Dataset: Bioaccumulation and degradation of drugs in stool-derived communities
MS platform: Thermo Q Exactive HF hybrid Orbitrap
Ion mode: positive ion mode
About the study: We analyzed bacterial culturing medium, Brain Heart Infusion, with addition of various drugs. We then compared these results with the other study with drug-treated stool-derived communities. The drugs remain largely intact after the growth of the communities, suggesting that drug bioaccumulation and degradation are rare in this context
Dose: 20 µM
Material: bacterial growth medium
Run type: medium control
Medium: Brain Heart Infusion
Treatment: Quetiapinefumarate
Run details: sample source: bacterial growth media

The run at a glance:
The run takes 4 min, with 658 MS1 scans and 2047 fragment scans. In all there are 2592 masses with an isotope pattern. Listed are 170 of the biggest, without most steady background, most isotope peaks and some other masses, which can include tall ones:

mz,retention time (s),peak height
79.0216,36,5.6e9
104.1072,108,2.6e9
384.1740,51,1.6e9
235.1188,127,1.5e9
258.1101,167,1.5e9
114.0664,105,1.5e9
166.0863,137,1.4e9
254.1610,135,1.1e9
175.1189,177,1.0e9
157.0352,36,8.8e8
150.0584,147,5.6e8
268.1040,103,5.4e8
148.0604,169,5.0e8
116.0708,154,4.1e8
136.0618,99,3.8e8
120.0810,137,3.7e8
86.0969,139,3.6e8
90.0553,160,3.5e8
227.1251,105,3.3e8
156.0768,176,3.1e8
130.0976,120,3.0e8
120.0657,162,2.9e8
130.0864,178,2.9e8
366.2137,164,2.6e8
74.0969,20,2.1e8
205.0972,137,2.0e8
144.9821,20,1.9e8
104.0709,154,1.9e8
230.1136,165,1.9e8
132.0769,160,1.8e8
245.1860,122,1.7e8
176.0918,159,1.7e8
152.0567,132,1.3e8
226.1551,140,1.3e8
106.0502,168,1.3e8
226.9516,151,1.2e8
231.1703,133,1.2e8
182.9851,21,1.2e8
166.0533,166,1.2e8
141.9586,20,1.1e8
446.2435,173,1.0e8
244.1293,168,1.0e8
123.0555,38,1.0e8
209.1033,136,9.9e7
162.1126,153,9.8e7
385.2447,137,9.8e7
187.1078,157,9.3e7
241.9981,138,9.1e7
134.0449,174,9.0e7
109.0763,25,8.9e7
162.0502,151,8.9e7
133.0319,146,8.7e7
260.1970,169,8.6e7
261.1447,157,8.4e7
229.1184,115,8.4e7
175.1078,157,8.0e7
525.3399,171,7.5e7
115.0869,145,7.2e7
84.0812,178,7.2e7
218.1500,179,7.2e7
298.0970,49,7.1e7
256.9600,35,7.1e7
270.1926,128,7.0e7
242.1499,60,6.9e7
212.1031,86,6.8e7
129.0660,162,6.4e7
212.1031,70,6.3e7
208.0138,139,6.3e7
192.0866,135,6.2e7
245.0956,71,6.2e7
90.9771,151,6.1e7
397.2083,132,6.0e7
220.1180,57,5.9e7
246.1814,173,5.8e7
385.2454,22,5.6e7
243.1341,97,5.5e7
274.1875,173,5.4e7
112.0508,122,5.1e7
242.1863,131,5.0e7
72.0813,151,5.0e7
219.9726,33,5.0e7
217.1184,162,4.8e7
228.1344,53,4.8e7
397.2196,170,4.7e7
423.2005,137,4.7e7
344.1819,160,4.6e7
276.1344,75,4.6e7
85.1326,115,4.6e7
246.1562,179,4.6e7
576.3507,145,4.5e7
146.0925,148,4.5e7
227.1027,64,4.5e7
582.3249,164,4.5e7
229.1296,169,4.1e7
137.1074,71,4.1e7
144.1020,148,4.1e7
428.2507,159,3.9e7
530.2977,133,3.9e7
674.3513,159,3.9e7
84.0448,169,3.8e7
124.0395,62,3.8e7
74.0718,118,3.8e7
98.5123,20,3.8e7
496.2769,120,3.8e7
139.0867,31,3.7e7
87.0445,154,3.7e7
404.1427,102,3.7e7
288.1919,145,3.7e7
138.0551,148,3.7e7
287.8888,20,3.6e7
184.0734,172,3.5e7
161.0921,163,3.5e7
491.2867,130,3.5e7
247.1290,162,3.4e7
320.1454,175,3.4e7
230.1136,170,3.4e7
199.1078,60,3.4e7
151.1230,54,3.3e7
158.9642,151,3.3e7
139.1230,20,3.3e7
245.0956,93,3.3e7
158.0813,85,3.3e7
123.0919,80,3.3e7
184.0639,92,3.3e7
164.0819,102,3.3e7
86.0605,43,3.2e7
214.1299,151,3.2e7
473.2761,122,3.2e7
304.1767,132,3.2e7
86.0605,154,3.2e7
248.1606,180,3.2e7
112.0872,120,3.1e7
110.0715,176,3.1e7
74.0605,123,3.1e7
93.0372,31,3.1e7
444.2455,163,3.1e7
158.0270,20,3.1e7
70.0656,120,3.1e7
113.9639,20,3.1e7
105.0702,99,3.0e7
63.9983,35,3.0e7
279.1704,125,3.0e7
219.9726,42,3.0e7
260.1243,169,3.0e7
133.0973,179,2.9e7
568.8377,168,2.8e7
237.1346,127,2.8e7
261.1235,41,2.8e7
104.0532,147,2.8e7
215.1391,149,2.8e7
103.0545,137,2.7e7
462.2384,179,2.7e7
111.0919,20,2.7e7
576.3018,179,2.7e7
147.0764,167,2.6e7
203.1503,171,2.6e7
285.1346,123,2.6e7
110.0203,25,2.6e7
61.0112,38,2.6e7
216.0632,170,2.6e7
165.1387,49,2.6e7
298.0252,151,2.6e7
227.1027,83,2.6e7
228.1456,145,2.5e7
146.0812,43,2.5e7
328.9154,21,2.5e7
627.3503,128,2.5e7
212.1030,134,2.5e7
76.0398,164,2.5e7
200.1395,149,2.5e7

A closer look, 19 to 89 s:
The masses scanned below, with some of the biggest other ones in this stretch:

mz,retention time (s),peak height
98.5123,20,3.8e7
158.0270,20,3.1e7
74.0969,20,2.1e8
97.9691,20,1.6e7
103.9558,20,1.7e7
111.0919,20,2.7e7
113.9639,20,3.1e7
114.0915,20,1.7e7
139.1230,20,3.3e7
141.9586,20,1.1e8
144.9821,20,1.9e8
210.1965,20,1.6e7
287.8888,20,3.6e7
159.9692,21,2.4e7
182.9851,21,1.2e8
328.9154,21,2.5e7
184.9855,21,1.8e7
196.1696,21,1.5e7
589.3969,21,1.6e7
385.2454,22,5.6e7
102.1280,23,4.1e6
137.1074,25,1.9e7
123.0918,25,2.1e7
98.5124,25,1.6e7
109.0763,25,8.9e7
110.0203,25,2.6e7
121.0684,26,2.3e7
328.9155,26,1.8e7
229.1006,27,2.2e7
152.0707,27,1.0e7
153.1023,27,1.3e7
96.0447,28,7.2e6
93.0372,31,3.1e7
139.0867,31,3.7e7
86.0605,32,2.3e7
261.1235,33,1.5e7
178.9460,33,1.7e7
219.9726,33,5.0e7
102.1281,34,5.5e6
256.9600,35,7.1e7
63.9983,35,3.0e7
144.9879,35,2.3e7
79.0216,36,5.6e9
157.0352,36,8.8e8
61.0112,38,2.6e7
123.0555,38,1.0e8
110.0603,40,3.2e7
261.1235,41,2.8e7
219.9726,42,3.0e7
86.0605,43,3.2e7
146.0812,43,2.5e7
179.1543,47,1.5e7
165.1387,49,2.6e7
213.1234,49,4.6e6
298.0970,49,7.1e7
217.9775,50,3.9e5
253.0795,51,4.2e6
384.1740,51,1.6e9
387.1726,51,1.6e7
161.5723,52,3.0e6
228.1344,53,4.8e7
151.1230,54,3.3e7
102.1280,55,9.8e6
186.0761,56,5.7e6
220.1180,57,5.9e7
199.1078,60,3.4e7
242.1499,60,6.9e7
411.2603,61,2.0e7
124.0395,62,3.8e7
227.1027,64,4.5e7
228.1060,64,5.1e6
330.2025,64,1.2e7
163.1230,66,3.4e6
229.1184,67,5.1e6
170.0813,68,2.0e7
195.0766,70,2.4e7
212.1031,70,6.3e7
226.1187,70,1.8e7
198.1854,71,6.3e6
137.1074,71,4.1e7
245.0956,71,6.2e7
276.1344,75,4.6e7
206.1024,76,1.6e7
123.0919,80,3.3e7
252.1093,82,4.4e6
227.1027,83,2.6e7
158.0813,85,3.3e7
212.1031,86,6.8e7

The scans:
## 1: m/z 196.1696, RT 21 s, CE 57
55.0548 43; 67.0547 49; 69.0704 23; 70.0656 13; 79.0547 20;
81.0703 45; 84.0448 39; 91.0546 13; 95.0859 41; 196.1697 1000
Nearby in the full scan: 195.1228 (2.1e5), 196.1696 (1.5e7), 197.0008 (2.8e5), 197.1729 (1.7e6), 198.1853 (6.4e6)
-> C12H22NO+; most likely C12H21NO as [M+H]+. No structure assigned.
Peaks:
- 196.1697: C12H22NO+ precursor
- 95.0859: C7H11+
- 91.0546: C7H7+
- 84.0448: C4H6NO+
- 81.0703: C6H9+
- 79.0547: C6H7+
- 70.0656: C4H8N+
- 69.0704: C5H9+
- 67.0547: C5H7+
- 55.0548: C4H7+
Possible structures for C12H21NO [M+H]+ (probability):
- 5-[(E)-oct-1-enyl]pyrrolidin-2-one, CCCCCCC=CC1CCC(=O)N1 17%
- other 83%

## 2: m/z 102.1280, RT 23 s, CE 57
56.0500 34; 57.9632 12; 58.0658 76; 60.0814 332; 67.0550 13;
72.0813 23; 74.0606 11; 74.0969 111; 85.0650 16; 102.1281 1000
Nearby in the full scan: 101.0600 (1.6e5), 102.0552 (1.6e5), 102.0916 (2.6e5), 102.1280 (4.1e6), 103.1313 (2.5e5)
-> Composition C6H16N+; not identified further. Class: Organonitrogen compounds.
Peaks:
- 102.1281: C6H16N+ precursor
- 74.0969: C4H12N+
- 72.0813: C4H10N+
- 60.0814: C3H10N+
- 58.0658: C3H8N+

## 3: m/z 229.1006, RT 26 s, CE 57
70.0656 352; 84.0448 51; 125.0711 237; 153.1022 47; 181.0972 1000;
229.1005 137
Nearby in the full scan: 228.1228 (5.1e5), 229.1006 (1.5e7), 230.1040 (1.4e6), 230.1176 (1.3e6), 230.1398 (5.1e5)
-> Tentatively cyclo(methionylpropyl), CSCCC1NC(=O)C2CCCN2C1=O or a related isomer (C10H16N2O2S, [M+H]+).
Peaks:
- 229.1005: C10H17N2O2S+ precursor
- 181.0972: C9H13N2O2+
- 153.1022: C8H13N2O+
- 125.0711: C6H9N2O+
- 84.0448: C4H6NO+
- 70.0656: C4H8N+

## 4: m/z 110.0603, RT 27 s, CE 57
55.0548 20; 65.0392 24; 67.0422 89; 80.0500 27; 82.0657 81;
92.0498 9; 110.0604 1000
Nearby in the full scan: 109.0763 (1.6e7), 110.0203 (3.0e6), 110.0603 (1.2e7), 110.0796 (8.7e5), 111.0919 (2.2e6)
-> Composition C6H8NO+; not identified further. Class: Pyridines and derivatives. Possibly formed in the source.
Peaks:
- 110.0604: C6H8NO+ precursor
- 92.0498: C6H6N+
- 82.0657: C5H8N+
- 80.0500: C5H6N+
- 65.0392: C5H5+
- 55.0548: C4H7+

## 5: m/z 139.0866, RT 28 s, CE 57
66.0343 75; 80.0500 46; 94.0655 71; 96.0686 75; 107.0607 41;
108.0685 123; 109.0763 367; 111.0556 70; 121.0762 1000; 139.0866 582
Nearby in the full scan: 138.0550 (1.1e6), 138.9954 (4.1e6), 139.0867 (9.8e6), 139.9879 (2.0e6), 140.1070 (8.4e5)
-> C7H11N2O+; most likely C7H10N2O as [M+H]+. No structure assigned.
Peaks:
- 139.0866: C7H11N2O+ precursor
- 121.0762: C7H9N2+
- 111.0556: C5H7N2O+
- 109.0763: C6H9N2+
- 108.0685: C6H8N2+•
- 107.0607: C6H7N2+
- 94.0655: C6H8N+
- 80.0500: C5H6N+
- 66.0343: C4H4N+
Possible structures for C7H10N2O [M+H]+ (probability):
- 2-(3-methylpyrazin-2-yl)ethanol, Cc1nccnc1CCO 30%
- 2-(6-methylpyrazin-2-yl)ethanol, Cc1cncc(CCO)n1 21%
- 2-(5-methylpyrazin-2-yl)ethanol, Cc1cnc(CCO)cn1 5%
- 3-(2-methyl-1H-imidazol-5-yl)prop-2-en-1-ol, Cc1ncc(C=CCO)[nH]1 3%
- other 41%

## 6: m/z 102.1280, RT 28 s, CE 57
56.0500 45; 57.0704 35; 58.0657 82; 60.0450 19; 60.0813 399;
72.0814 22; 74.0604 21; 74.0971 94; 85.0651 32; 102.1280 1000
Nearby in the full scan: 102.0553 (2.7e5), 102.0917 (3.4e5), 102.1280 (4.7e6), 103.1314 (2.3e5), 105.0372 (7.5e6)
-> Composition C6H16N+; not identified further. Class: Organonitrogen compounds.
Peaks:
- 102.1280: C6H16N+ precursor
- 74.0971: C4H12N+
- 72.0814: C4H10N+
- 60.0813: C3H10N+
- 58.0657: C3H8N+
- 57.0704: C4H9+

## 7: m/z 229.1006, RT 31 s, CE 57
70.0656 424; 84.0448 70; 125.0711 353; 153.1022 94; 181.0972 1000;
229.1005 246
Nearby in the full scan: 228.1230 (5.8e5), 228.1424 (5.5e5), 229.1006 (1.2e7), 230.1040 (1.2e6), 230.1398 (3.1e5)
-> Composition C10H17N2O2S+; not identified further.
Peaks:
- 229.1005: C10H17N2O2S+ precursor
- 181.0972: C9H13N2O2+
- 153.1022: C8H13N2O+
- 125.0711: C6H9N2O+
- 84.0448: C4H6NO+
- 70.0656: C4H8N+

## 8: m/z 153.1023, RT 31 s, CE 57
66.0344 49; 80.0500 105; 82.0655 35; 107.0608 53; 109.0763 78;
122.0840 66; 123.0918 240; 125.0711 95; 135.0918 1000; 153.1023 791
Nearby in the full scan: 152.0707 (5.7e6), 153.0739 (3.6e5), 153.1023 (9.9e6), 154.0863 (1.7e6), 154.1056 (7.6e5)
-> Composition C8H13N2O+; not identified further. Class: Diazines.
Peaks:
- 153.1023: C8H13N2O+ precursor
- 135.0918: C8H11N2+
- 125.0711: C6H9N2O+
- 123.0918: C7H11N2+
- 109.0763: C6H9N2+
- 107.0608: C6H7N2+
- 80.0500: C5H6N+
- 66.0344: C4H4N+

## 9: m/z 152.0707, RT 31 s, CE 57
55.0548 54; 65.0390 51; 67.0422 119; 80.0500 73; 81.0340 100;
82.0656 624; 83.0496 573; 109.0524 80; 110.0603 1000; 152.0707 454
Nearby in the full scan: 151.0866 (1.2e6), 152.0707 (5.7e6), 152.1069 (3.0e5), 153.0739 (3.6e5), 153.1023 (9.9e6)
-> Composition C8H10NO2+; not identified further. Class: Furans.
Peaks:
- 152.0707: C8H10NO2+ precursor
- 110.0603: C6H8NO+
- 83.0496: C5H7O+
- 82.0656: C5H8N+
- 81.0340: C5H5O+
- 80.0500: C5H6N+
- 65.0390: C5H5+
- 55.0548: C4H7+

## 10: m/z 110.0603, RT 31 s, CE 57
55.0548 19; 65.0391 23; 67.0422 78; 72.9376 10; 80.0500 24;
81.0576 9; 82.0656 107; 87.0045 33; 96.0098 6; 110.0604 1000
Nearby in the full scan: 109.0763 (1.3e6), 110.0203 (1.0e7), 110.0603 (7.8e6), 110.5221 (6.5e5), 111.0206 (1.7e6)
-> Composition C6H8NO+; not identified further. Possibly formed in the source.
Peaks:
- 110.0604: C6H8NO+ precursor
- 82.0656: C5H8N+
- 80.0500: C5H6N+
- 65.0391: C5H5+
- 55.0548: C4H7+

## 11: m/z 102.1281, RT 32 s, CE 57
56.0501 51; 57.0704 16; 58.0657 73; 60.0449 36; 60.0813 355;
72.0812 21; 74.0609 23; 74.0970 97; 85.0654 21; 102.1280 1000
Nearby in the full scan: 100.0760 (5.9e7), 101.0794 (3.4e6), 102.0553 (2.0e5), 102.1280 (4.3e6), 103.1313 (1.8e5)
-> Composition C6H16N+; not identified further. Class: Organonitrogen compounds.
Peaks:
- 102.1280: C6H16N+ precursor
- 74.0970: C4H12N+
- 72.0812: C4H10N+
- 60.0813: C3H10N+
- 58.0657: C3H8N+
- 57.0704: C4H9+

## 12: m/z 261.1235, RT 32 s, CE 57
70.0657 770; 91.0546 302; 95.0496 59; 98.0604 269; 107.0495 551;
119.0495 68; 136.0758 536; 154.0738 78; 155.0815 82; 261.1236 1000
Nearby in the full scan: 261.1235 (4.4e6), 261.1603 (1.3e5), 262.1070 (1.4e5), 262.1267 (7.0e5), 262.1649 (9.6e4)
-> Level 2: cyclo(tyrosyl-prolyl) | C14H16N2O3 | [M+H]+ | O=C1C(Cc2ccc(O)cc2)N=C(O)C2CCCN12. Class: Organic acids and derivatives / Carboxylic acids and derivatives.
Peaks:
- 261.1236: C14H17N2O3+ precursor
- 155.0815: C7H11N2O2+ (piece *C1N=C(O)C2CCCN2C1=O)
- 154.0738: C7H10N2O2+•
- 136.0758: C8H10NO+ tyrosine immonium
- 119.0495: C8H7O+
- 107.0495: C7H7O+ hydroxybenzyl
- 98.0604: C5H8NO+
- 95.0496: C6H7O+ (piece *c1ccc(O)cc1)
- 91.0546: C7H7+ benzyl/tropylium
- 70.0657: C4H8N+ pyrrolinium (proline/pyrrolidine immonium)

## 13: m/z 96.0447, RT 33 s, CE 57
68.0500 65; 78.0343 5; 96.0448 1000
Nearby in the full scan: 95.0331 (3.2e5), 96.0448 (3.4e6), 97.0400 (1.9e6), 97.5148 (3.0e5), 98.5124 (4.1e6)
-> Composition C5H6NO+; not identified further. Possibly formed in the source.
Peaks:
- 96.0448: C5H6NO+ precursor
- 78.0343: C5H4N+
- 68.0500: C4H6N+

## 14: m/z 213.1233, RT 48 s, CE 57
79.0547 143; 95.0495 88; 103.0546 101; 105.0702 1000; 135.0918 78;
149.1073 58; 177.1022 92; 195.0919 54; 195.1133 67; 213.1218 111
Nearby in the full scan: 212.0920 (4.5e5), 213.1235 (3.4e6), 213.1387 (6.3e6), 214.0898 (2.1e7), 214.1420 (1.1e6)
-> Composition C10H17N2O3+; not identified further.
Peaks:
- 213.1218: C10H17N2O3+ precursor
- 195.1133: C10H15N2O2+
- 177.1022: C10H13N2O+
- 149.1073: C9H13N2+
- 135.0918: C8H11N2+
- 105.0702: C8H9+
- 103.0546: C8H7+
- 95.0495: C6H7O+
- 79.0547: C6H7+

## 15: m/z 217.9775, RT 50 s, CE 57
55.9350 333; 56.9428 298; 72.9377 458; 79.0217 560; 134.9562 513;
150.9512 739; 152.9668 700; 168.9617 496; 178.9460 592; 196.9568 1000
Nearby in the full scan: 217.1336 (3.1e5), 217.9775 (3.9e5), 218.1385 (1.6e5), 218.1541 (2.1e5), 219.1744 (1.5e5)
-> Reads as inorganic or metal-containing ion. The spectrum may be mixed.

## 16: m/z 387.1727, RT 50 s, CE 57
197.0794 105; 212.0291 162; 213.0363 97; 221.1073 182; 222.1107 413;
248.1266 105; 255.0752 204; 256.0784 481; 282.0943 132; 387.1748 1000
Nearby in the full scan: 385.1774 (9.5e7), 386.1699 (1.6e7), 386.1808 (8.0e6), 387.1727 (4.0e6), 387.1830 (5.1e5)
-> Unknown.

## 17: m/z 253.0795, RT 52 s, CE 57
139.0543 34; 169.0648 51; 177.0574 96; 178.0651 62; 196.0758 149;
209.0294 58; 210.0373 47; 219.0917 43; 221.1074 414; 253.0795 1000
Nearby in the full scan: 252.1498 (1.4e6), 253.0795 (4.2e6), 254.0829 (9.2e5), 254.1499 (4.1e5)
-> Composition C9H14N2NaO5+; not identified further. This ion alone may not settle the call.

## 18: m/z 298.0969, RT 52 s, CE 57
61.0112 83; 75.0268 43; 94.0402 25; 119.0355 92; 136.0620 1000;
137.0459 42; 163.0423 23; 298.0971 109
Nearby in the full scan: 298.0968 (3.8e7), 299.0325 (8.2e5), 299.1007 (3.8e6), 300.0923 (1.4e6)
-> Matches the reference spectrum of 5'-methylthioadenosine. Formula C11H15N5O3S, ion [M+H]+, structure CSCC1OC(n2cnc3c(N)ncnc32)C(O)C1O. Class: Nucleosides, nucleotides, and analogues / 5-deoxyribonucleosides.
Peaks:
- 298.0971: C11H16N5O3S+ precursor
- 137.0459: C5H5N4O+
- 136.0620: C5H6N5+ protonated adenine
- 119.0355: C5H3N4+
- 94.0402: C4H4N3+
- 75.0268: C3H7S+
- 61.0112: C2H5S+

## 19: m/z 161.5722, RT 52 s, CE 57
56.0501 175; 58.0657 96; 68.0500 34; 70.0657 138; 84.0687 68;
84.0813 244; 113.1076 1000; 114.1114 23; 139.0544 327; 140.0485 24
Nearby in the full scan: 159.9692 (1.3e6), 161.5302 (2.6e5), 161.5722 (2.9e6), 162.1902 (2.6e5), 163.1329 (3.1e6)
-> No confident match or formula.

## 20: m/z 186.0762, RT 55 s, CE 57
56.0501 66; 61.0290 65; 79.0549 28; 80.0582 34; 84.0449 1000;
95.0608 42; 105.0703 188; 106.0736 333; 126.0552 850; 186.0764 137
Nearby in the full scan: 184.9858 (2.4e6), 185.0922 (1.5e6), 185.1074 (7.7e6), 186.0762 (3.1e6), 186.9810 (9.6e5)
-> Composition C8H12NO4+; not identified further.
Peaks:
- 186.0764: C8H12NO4+ precursor
- 126.0552: C6H8NO2+
- 84.0449: C4H6NO+
- 61.0290: C2H5O2+
- 56.0501: C3H6N+

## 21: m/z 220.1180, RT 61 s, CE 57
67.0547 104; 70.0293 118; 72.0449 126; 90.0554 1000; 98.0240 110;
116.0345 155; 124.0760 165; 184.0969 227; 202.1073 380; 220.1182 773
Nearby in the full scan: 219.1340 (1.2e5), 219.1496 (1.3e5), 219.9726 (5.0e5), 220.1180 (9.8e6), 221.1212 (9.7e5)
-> Putatively pantothenic acid (C9H17NO5, [M+H]+): CC(C)(CO)C(O)C(=O)NCCC(=O)O. Belongs to Organic oxygen compounds > Organooxygen compounds.
Peaks:
- 220.1182: C9H18NO5+ precursor
- 202.1073: C9H16NO4+
- 184.0969: C9H14NO3+
- 124.0760: C7H10NO+
- 116.0345: C4H6NO3+ (piece *C(=O)NCCC(=O)O)
- 98.0240: C4H4NO2+
- 90.0554: C3H8NO2+
- 72.0449: C3H6NO+
- 70.0293: C3H4NO+
- 67.0547: C5H7+

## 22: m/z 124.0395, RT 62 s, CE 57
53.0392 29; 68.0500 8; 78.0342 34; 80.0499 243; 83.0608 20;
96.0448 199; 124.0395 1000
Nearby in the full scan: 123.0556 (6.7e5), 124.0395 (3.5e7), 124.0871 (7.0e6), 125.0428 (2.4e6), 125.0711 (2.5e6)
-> Putatively nicotinic acid (C6H5NO2, [M+H]+): O=C(O)c1cccnc1 Alternative with the same formula: Isonicotinic acid (O=C(O)c1ccncc1). Compound class: Organoheterocyclic compounds / Pyridines and derivatives.
Peaks:
- 124.0395: C6H6NO2+ precursor
- 96.0448: C5H6NO+
- 80.0499: C5H6N+
- 78.0342: C5H4N+
- 68.0500: C4H6N+
- 53.0392: C4H5+

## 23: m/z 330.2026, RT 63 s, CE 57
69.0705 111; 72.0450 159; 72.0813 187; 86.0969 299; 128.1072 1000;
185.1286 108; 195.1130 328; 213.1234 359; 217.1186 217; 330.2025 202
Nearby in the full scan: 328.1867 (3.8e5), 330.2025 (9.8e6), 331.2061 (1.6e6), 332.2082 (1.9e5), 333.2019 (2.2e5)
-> C15H28N3O5+; most likely C15H27N3O5 as [M+H]+. No structure assigned. Class: Carboxylic acids and derivatives.
Peaks:
- 330.2025: C15H28N3O5+ precursor
- 217.1186: C9H17N2O4+
- 213.1234: C10H17N2O3+
- 195.1130: C10H15N2O2+
- 185.1286: C9H17N2O2+
- 128.1072: C7H14NO+
- 86.0969: C5H12N+
- 72.0813: C4H10N+
- 72.0450: C3H6NO+
- 69.0705: C5H9+

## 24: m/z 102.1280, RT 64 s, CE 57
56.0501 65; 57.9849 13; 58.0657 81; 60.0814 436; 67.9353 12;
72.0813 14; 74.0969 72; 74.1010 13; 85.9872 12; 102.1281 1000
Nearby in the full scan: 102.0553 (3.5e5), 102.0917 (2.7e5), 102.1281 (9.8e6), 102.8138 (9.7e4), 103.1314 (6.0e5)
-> Composition C6H16N+; not identified further. Class: Organonitrogen compounds.
Peaks:
- 102.1281: C6H16N+ precursor
- 74.0969: C4H12N+
- 60.0814: C3H10N+
- 58.0657: C3H8N+

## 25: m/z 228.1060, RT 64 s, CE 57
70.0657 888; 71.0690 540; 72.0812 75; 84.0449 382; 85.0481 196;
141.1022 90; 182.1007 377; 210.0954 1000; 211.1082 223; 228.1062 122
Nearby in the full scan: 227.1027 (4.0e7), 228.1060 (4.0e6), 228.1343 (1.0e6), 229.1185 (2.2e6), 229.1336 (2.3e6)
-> Composition C10H15N2O4+; not identified further. What was isolated is the M+1 isotope of that ion.

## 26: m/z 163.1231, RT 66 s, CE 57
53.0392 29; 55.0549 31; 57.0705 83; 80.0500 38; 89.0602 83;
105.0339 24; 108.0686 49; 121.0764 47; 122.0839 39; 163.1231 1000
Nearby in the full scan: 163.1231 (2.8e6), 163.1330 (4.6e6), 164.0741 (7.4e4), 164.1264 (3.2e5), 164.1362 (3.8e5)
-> Composition C10H15N2+; not identified further. Class: Diazines. The spectrum may be mixed.
Peaks:
- 163.1231: C10H15N2+ precursor
- 122.0839: C7H10N2+•
- 121.0764: C7H9N2+
- 108.0686: C6H8N2+•
- 80.0500: C5H6N+
- 57.0705: C4H9+
- 55.0549: C4H7+
- 53.0392: C4H5+
Possible structures for C10H14N2 [M+H]+ (probability):
- CC(C)=Cc1nc(C)cnc1C (in silico) 5%
- 3,5-dimethyl-2-(2-methylprop-1-enyl)pyrazine, CC(C)=Cc1ncc(C)nc1C 4%
- CC(C)=Cc1cnc(C)c(C)n1 (in silico) 3%
- other 88%

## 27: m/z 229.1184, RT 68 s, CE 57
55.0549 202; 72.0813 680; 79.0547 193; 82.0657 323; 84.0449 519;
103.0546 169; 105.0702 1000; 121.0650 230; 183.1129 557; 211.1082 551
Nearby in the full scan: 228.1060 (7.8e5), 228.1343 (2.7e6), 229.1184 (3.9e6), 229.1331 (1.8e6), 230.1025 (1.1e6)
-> C10H17N2O4+; most likely C10H16N2O4 as [M+H]+. No structure assigned. Class: Carboxylic acids and derivatives.
Peaks:
- 211.1082: C10H15N2O3+
- 183.1129: C9H15N2O2+
- 121.0650: C8H9O+
- 105.0702: C8H9+
- 103.0546: C8H7+
- 84.0449: C4H6NO+
- 82.0657: C5H8N+
- 79.0547: C6H7+
- 72.0813: C4H10N+
- 55.0549: C4H7+

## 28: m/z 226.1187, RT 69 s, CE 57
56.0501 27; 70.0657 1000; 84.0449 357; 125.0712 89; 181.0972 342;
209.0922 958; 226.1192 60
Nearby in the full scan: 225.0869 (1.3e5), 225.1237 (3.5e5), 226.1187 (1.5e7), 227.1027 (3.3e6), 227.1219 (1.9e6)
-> C10H16N3O3+; most likely C10H15N3O3 as [M+H]+. No structure assigned. Class: Carboxylic acids and derivatives.
Peaks:
- 226.1192: C10H16N3O3+ precursor
- 209.0922: C10H13N2O3+
- 181.0972: C9H13N2O2+
- 125.0712: C6H9N2O+
- 84.0449: C4H6NO+
- 70.0657: C4H8N+
Possible structures for C10H15N3O3 [M+H]+ (probability):
- NC(=O)CCC1NC(=O)C2CCCN2C1=O (in silico) 20%
- NC(=O)C1CCC(=O)N2CCCC2C(=O)N1 4%
- NC(=O)C1CCCN1C(=O)C1CCC(=O)N1 3%
- other 73%

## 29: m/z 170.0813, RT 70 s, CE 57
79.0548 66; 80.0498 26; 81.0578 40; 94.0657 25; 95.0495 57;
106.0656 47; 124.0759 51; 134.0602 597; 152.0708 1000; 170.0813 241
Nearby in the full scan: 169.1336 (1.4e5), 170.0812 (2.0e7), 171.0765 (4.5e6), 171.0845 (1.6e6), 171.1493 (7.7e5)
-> Neutral formula C8H11NO3 ([M+H]+); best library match pyridoxine, SMILES Cc1ncc(CO)c(CO)c1O. Belongs to Organoheterocyclic compounds / Pyridines and derivatives.
Peaks:
- 170.0813: C8H12NO3+ precursor
- 152.0708: C8H10NO2+
- 134.0602: C8H8NO+
- 124.0759: C7H10NO+
- 106.0656: C7H8N+
- 95.0495: C6H7O+
- 94.0657: C6H8N+
- 80.0498: C5H6N+
- 79.0548: C6H7+

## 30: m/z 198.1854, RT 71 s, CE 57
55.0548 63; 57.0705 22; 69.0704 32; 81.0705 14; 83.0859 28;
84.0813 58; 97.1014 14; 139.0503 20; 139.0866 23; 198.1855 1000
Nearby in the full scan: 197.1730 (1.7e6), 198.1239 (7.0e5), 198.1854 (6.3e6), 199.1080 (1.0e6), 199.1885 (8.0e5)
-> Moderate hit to Azacyclotridecan-2-one, O=C1CCCCCCCCCCCN1; C12H23NO as [M+H]+. The formula is firmer than the structure. Ambiguous: N-Octyl-2-pyrrolidone (CCCCCCCCN1CCCC1=O) fits too.
Peaks:
- 198.1855: C12H24NO+ precursor
- 97.1014: C7H13+
- 84.0813: C5H10N+
- 83.0859: C6H11+
- 81.0705: C6H9+
- 69.0704: C5H9+
- 57.0705: C4H9+
- 55.0548: C4H7+

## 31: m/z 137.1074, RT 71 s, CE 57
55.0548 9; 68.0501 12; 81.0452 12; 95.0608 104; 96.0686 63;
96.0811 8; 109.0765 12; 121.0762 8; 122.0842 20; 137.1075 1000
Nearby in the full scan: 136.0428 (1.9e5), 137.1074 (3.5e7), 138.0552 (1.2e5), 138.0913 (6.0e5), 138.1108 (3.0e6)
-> Composition C8H13N2+; not identified further.
Peaks:
- 137.1075: C8H13N2+ precursor
- 122.0842: C7H10N2+•
- 121.0762: C7H9N2+
- 109.0765: C6H9N2+
- 96.0811: C6H10N+
- 95.0608: C5H7N2+
- 81.0452: C4H5N2+
- 68.0501: C4H6N+
- 55.0548: C4H7+

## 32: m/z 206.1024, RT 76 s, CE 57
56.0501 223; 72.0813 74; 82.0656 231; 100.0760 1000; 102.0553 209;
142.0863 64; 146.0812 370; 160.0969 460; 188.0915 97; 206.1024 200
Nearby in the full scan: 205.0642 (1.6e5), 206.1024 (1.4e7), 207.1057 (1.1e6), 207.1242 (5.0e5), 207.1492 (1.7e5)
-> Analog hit: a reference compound | CC(=O)OC(C)C(NC(C)C(O)O)C(=O)O | [M+H]+ | delta -30.0106 | -CH2O. So [M+H]+ of C8H15NO5. Treat the relationship as a lead only.
Peaks:
- 206.1024: C8H16NO5+ precursor
- 188.0915: C8H14NO4+
- 160.0969: C7H14NO3+
- 146.0812: C6H12NO3+
- 142.0863: C7H12NO2+
- 102.0553: C4H8NO2+
- 100.0760: C5H10NO+
- 82.0656: C5H8N+
- 56.0501: C3H6N+

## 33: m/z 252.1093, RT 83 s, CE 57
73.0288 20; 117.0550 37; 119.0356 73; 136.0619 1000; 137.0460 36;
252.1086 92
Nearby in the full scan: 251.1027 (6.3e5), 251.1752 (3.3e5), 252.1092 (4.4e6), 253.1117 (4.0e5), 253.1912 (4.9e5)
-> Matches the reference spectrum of Deoxyadenosine. Formula C10H13N5O3, ion [M+H]+, structure Nc1ncnc2c1ncn2C1CC(O)C(CO)O1. The spectrum does not separate it from 5'-deoxyadenosine (CC1OC(n2cnc3c(N)ncnc32)C(O)C1O). Belongs to Nucleosides, nucleotides, and analogues > Purine nucleosides.
Peaks:
- 252.1086: C10H14N5O3+ precursor
- 137.0460: C5H5N4O+
- 136.0619: C5H6N5+
- 119.0356: C5H3N4+
- 73.0288: C3H5O2+

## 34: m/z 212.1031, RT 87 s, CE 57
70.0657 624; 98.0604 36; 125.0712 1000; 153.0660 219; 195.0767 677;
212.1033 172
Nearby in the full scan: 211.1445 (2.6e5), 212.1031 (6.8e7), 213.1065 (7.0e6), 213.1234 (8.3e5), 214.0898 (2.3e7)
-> Composition C9H14N3O3+; not identified further. Class: Carboxylic acids and derivatives. Possibly formed in the source.
Peaks:
- 212.1033: C9H14N3O3+ precursor
- 195.0767: C9H11N2O3+
- 153.0660: C7H9N2O2+
- 125.0712: C6H9N2O+
- 70.0657: C4H8N+

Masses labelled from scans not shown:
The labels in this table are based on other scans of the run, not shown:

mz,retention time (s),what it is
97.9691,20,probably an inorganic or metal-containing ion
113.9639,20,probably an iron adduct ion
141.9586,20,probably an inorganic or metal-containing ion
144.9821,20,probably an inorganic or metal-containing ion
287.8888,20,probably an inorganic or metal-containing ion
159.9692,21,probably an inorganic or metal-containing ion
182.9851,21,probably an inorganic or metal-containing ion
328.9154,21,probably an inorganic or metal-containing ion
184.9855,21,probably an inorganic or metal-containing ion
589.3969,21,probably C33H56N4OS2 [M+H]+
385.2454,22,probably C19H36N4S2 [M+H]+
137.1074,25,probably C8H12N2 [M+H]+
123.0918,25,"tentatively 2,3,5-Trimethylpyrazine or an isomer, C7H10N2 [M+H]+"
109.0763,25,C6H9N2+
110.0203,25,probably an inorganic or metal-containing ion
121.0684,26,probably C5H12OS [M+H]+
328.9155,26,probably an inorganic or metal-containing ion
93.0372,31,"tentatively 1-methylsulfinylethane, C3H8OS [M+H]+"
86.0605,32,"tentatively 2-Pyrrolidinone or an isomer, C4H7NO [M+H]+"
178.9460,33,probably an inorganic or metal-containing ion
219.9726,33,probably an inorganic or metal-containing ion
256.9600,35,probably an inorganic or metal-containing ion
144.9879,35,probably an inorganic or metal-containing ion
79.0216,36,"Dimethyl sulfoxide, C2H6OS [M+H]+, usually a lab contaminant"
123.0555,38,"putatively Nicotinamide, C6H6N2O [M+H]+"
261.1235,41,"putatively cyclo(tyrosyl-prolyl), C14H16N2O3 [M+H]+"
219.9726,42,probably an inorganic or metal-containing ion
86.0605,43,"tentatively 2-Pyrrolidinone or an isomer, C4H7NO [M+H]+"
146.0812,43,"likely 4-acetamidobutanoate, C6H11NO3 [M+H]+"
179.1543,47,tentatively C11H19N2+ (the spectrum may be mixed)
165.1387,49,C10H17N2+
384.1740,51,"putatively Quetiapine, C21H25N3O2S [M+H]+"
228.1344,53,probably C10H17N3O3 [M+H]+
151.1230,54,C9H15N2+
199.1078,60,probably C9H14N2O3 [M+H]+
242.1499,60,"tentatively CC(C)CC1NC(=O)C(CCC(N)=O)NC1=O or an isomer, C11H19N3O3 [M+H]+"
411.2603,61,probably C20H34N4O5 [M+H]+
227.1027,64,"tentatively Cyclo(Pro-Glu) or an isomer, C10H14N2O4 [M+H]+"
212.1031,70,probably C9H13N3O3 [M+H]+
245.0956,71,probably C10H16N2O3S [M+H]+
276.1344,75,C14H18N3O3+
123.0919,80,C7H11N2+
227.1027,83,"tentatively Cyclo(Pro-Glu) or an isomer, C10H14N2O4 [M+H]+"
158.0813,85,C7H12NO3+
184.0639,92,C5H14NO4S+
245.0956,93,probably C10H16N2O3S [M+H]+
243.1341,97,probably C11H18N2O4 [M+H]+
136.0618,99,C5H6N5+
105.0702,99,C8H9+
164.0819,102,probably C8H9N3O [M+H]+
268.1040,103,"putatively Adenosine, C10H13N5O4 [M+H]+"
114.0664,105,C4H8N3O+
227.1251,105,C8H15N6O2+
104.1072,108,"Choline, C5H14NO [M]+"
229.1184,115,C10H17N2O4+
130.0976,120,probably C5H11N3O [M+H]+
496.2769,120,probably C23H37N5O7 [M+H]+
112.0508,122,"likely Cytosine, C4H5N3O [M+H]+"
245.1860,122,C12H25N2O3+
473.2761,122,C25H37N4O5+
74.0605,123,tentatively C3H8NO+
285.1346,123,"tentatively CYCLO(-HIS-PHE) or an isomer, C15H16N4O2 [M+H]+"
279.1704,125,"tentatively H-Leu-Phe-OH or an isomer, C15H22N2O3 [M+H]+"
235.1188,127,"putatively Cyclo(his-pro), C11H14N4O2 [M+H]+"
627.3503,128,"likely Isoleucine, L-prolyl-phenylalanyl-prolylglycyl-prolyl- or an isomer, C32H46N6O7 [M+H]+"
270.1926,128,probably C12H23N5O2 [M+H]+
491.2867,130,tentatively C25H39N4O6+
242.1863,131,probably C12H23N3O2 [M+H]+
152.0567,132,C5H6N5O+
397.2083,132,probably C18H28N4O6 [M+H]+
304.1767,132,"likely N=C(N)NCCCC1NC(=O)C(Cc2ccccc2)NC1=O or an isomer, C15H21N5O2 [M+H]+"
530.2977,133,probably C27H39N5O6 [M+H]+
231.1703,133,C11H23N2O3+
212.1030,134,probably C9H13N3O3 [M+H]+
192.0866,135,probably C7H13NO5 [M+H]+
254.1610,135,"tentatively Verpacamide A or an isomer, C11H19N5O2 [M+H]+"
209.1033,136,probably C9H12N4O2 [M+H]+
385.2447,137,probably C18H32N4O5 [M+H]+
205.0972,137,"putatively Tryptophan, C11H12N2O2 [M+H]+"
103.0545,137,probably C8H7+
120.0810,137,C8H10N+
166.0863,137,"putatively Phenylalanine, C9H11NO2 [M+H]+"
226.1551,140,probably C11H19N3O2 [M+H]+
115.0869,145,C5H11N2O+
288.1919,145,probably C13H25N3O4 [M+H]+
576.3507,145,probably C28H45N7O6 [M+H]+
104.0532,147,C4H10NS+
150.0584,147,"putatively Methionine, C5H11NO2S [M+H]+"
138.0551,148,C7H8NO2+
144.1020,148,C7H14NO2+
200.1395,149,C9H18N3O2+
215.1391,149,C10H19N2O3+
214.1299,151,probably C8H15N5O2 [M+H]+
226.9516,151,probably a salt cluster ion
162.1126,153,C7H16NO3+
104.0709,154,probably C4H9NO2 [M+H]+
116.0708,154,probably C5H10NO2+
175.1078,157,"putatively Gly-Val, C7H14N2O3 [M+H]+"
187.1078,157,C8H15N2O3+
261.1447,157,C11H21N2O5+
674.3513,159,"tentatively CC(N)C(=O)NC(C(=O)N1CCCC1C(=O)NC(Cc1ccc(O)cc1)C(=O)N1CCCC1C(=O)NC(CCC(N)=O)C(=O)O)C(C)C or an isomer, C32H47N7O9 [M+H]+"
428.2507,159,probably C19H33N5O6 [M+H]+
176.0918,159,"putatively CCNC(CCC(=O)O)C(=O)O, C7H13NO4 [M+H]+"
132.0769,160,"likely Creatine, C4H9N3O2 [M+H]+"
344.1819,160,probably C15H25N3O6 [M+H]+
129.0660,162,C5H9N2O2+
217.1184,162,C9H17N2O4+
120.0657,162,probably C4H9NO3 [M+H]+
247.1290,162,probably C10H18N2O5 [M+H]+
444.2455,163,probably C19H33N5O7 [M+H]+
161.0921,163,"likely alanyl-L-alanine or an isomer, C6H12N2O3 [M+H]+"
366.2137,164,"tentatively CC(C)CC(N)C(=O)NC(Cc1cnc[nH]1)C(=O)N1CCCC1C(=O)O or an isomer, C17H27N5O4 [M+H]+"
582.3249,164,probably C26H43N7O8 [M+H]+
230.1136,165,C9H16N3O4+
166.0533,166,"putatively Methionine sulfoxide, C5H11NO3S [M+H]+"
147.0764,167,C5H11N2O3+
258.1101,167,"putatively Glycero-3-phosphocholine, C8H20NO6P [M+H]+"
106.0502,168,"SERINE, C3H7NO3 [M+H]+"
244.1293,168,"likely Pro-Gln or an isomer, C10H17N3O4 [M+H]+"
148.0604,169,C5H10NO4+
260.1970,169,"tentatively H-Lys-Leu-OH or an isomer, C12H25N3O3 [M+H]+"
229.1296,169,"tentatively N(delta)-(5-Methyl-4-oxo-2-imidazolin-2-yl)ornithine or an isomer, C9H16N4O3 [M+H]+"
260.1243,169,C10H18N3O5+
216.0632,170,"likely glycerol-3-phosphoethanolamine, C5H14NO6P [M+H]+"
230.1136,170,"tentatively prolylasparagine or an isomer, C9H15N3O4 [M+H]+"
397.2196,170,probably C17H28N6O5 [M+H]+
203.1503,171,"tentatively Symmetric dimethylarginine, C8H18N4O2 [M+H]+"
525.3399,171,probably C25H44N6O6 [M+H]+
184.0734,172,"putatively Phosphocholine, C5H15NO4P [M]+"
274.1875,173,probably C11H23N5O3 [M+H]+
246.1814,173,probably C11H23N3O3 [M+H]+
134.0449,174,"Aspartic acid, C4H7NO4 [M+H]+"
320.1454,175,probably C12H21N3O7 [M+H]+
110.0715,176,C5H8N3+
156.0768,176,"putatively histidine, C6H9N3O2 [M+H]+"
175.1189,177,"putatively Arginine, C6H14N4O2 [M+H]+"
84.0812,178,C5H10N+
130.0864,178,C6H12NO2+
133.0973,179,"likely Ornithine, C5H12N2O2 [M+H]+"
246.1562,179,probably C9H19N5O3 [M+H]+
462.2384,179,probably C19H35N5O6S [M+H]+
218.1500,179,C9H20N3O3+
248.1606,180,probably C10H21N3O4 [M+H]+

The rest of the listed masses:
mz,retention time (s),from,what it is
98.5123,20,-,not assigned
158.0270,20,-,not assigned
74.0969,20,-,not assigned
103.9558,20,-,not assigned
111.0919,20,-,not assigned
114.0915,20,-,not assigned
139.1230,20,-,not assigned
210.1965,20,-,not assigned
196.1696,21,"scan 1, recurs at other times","probably C12H21NO [M+H]+ (perhaps background, or a peak's tail)"
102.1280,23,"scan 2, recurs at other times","C6H16N+ (perhaps background, or a peak's tail)"
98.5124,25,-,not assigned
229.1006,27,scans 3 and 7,"tentatively cyclo(methionylpropyl) or an isomer, C10H16N2O2S [M+H]+"
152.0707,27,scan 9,C8H10NO2+
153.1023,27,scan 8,C8H13N2O+
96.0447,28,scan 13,C5H6NO+
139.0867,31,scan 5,probably C7H10N2O [M+H]+
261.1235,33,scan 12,"putatively cyclo(tyrosyl-prolyl), C14H16N2O3 [M+H]+"
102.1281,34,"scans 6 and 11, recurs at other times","C6H16N+ (perhaps background, or a peak's tail)"
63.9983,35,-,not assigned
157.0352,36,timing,"probably [2M+H]+ of the molecule that gives 79.0216 (Dimethyl sulfoxide), usually a lab contaminant"
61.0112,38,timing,"probably [M+H-H2O]+ of the molecule that gives 79.0216 (Dimethyl sulfoxide), usually a lab contaminant"
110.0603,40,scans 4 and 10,C6H8NO+
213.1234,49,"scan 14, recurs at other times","C10H17N2O3+ (perhaps background, or a peak's tail)"
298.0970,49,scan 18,"putatively 5'-methylthioadenosine, C11H15N5O3S [M+H]+"
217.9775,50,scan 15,probably an inorganic or metal-containing ion
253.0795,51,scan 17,probably C9H14N2NaO5+
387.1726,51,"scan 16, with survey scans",probably an isotope peak of 384.1740
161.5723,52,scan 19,not assigned
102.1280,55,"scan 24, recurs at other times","C6H16N+ (perhaps background, or a peak's tail)"
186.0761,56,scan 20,C8H12NO4+
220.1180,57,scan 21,"putatively pantothenic acid, C9H17NO5 [M+H]+"
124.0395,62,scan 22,"putatively nicotinic acid or an isomer, C6H5NO2 [M+H]+"
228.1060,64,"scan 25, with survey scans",probably an isotope peak of 227.1027
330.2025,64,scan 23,probably C15H27N3O5 [M+H]+
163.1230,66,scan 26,C10H15N2+ (the spectrum may be mixed)
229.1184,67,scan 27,probably C10H16N2O4 [M+H]+
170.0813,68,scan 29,"putatively pyridoxine, C8H11NO3 [M+H]+"
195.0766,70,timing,probably [M+H-NH3]+ of the molecule that gives 212.1031 (C9H13N3O3)
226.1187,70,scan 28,probably C10H15N3O3 [M+H]+
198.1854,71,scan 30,"tentatively Azacyclotridecan-2-one or an isomer, C12H23NO [M+H]+, usually a lab contaminant"
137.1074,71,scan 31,C8H13N2+
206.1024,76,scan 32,probably C8H15NO5 [M+H]+
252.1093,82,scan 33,"putatively Deoxyadenosine or an isomer, C10H13N5O3 [M+H]+"
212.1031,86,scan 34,C9H14N3O3+
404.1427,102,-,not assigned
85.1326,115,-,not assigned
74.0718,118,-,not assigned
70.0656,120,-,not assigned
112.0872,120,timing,probably [M+H-H2O]+ of the molecule that gives 130.0976 (C5H11N3O)
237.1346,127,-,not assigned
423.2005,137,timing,probably [M+K]+ of the molecule that gives 385.2447 (C18H32N4O5)
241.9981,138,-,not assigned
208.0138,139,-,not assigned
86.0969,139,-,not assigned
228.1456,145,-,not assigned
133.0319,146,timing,probably [M+H-NH3]+ of the molecule that gives 150.0584 (putatively Methionine)
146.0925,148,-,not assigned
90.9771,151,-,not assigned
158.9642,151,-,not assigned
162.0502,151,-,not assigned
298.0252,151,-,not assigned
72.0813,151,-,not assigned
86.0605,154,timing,probably [M+H-H2O]+ of the molecule that gives 104.0709 (C4H9NO2)
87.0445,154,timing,probably [M+H-NH3]+ of the molecule that gives 104.0709 (C4H9NO2)
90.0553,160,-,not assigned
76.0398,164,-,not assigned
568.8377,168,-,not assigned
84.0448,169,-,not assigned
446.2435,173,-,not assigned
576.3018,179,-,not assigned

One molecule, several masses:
- At 36 s, 3 masses probably come from one molecule, Dimethyl sulfoxide (C2H6OS), usually a lab contaminant: 79.0216 [M+H]+, 61.0112 [M+H-H2O]+ and 157.0352 [2M+H]+.
- At 70 s, 2 masses probably come from one molecule, C9H13N3O3: 212.1031 [M+H]+ and 195.0766 [M+H-NH3]+.
- At 120 s, 2 masses probably come from one molecule, C5H11N3O: 130.0976 [M+H]+ and 112.0872 [M+H-H2O]+.
- At 137 s, 2 masses probably come from one molecule, C18H32N4O5: 385.2447 [M+H]+ and 423.2005 [M+K]+.
- At 147 s, 2 masses probably come from one molecule, putatively Methionine (C5H11NO2S): 150.0584 [M+H]+ and 133.0319 [M+H-NH3]+.
- At 154 s, 3 masses probably come from one molecule, C4H9NO2: 104.0709 [M+H]+, 86.0605 [M+H-H2O]+ and 87.0445 [M+H-NH3]+.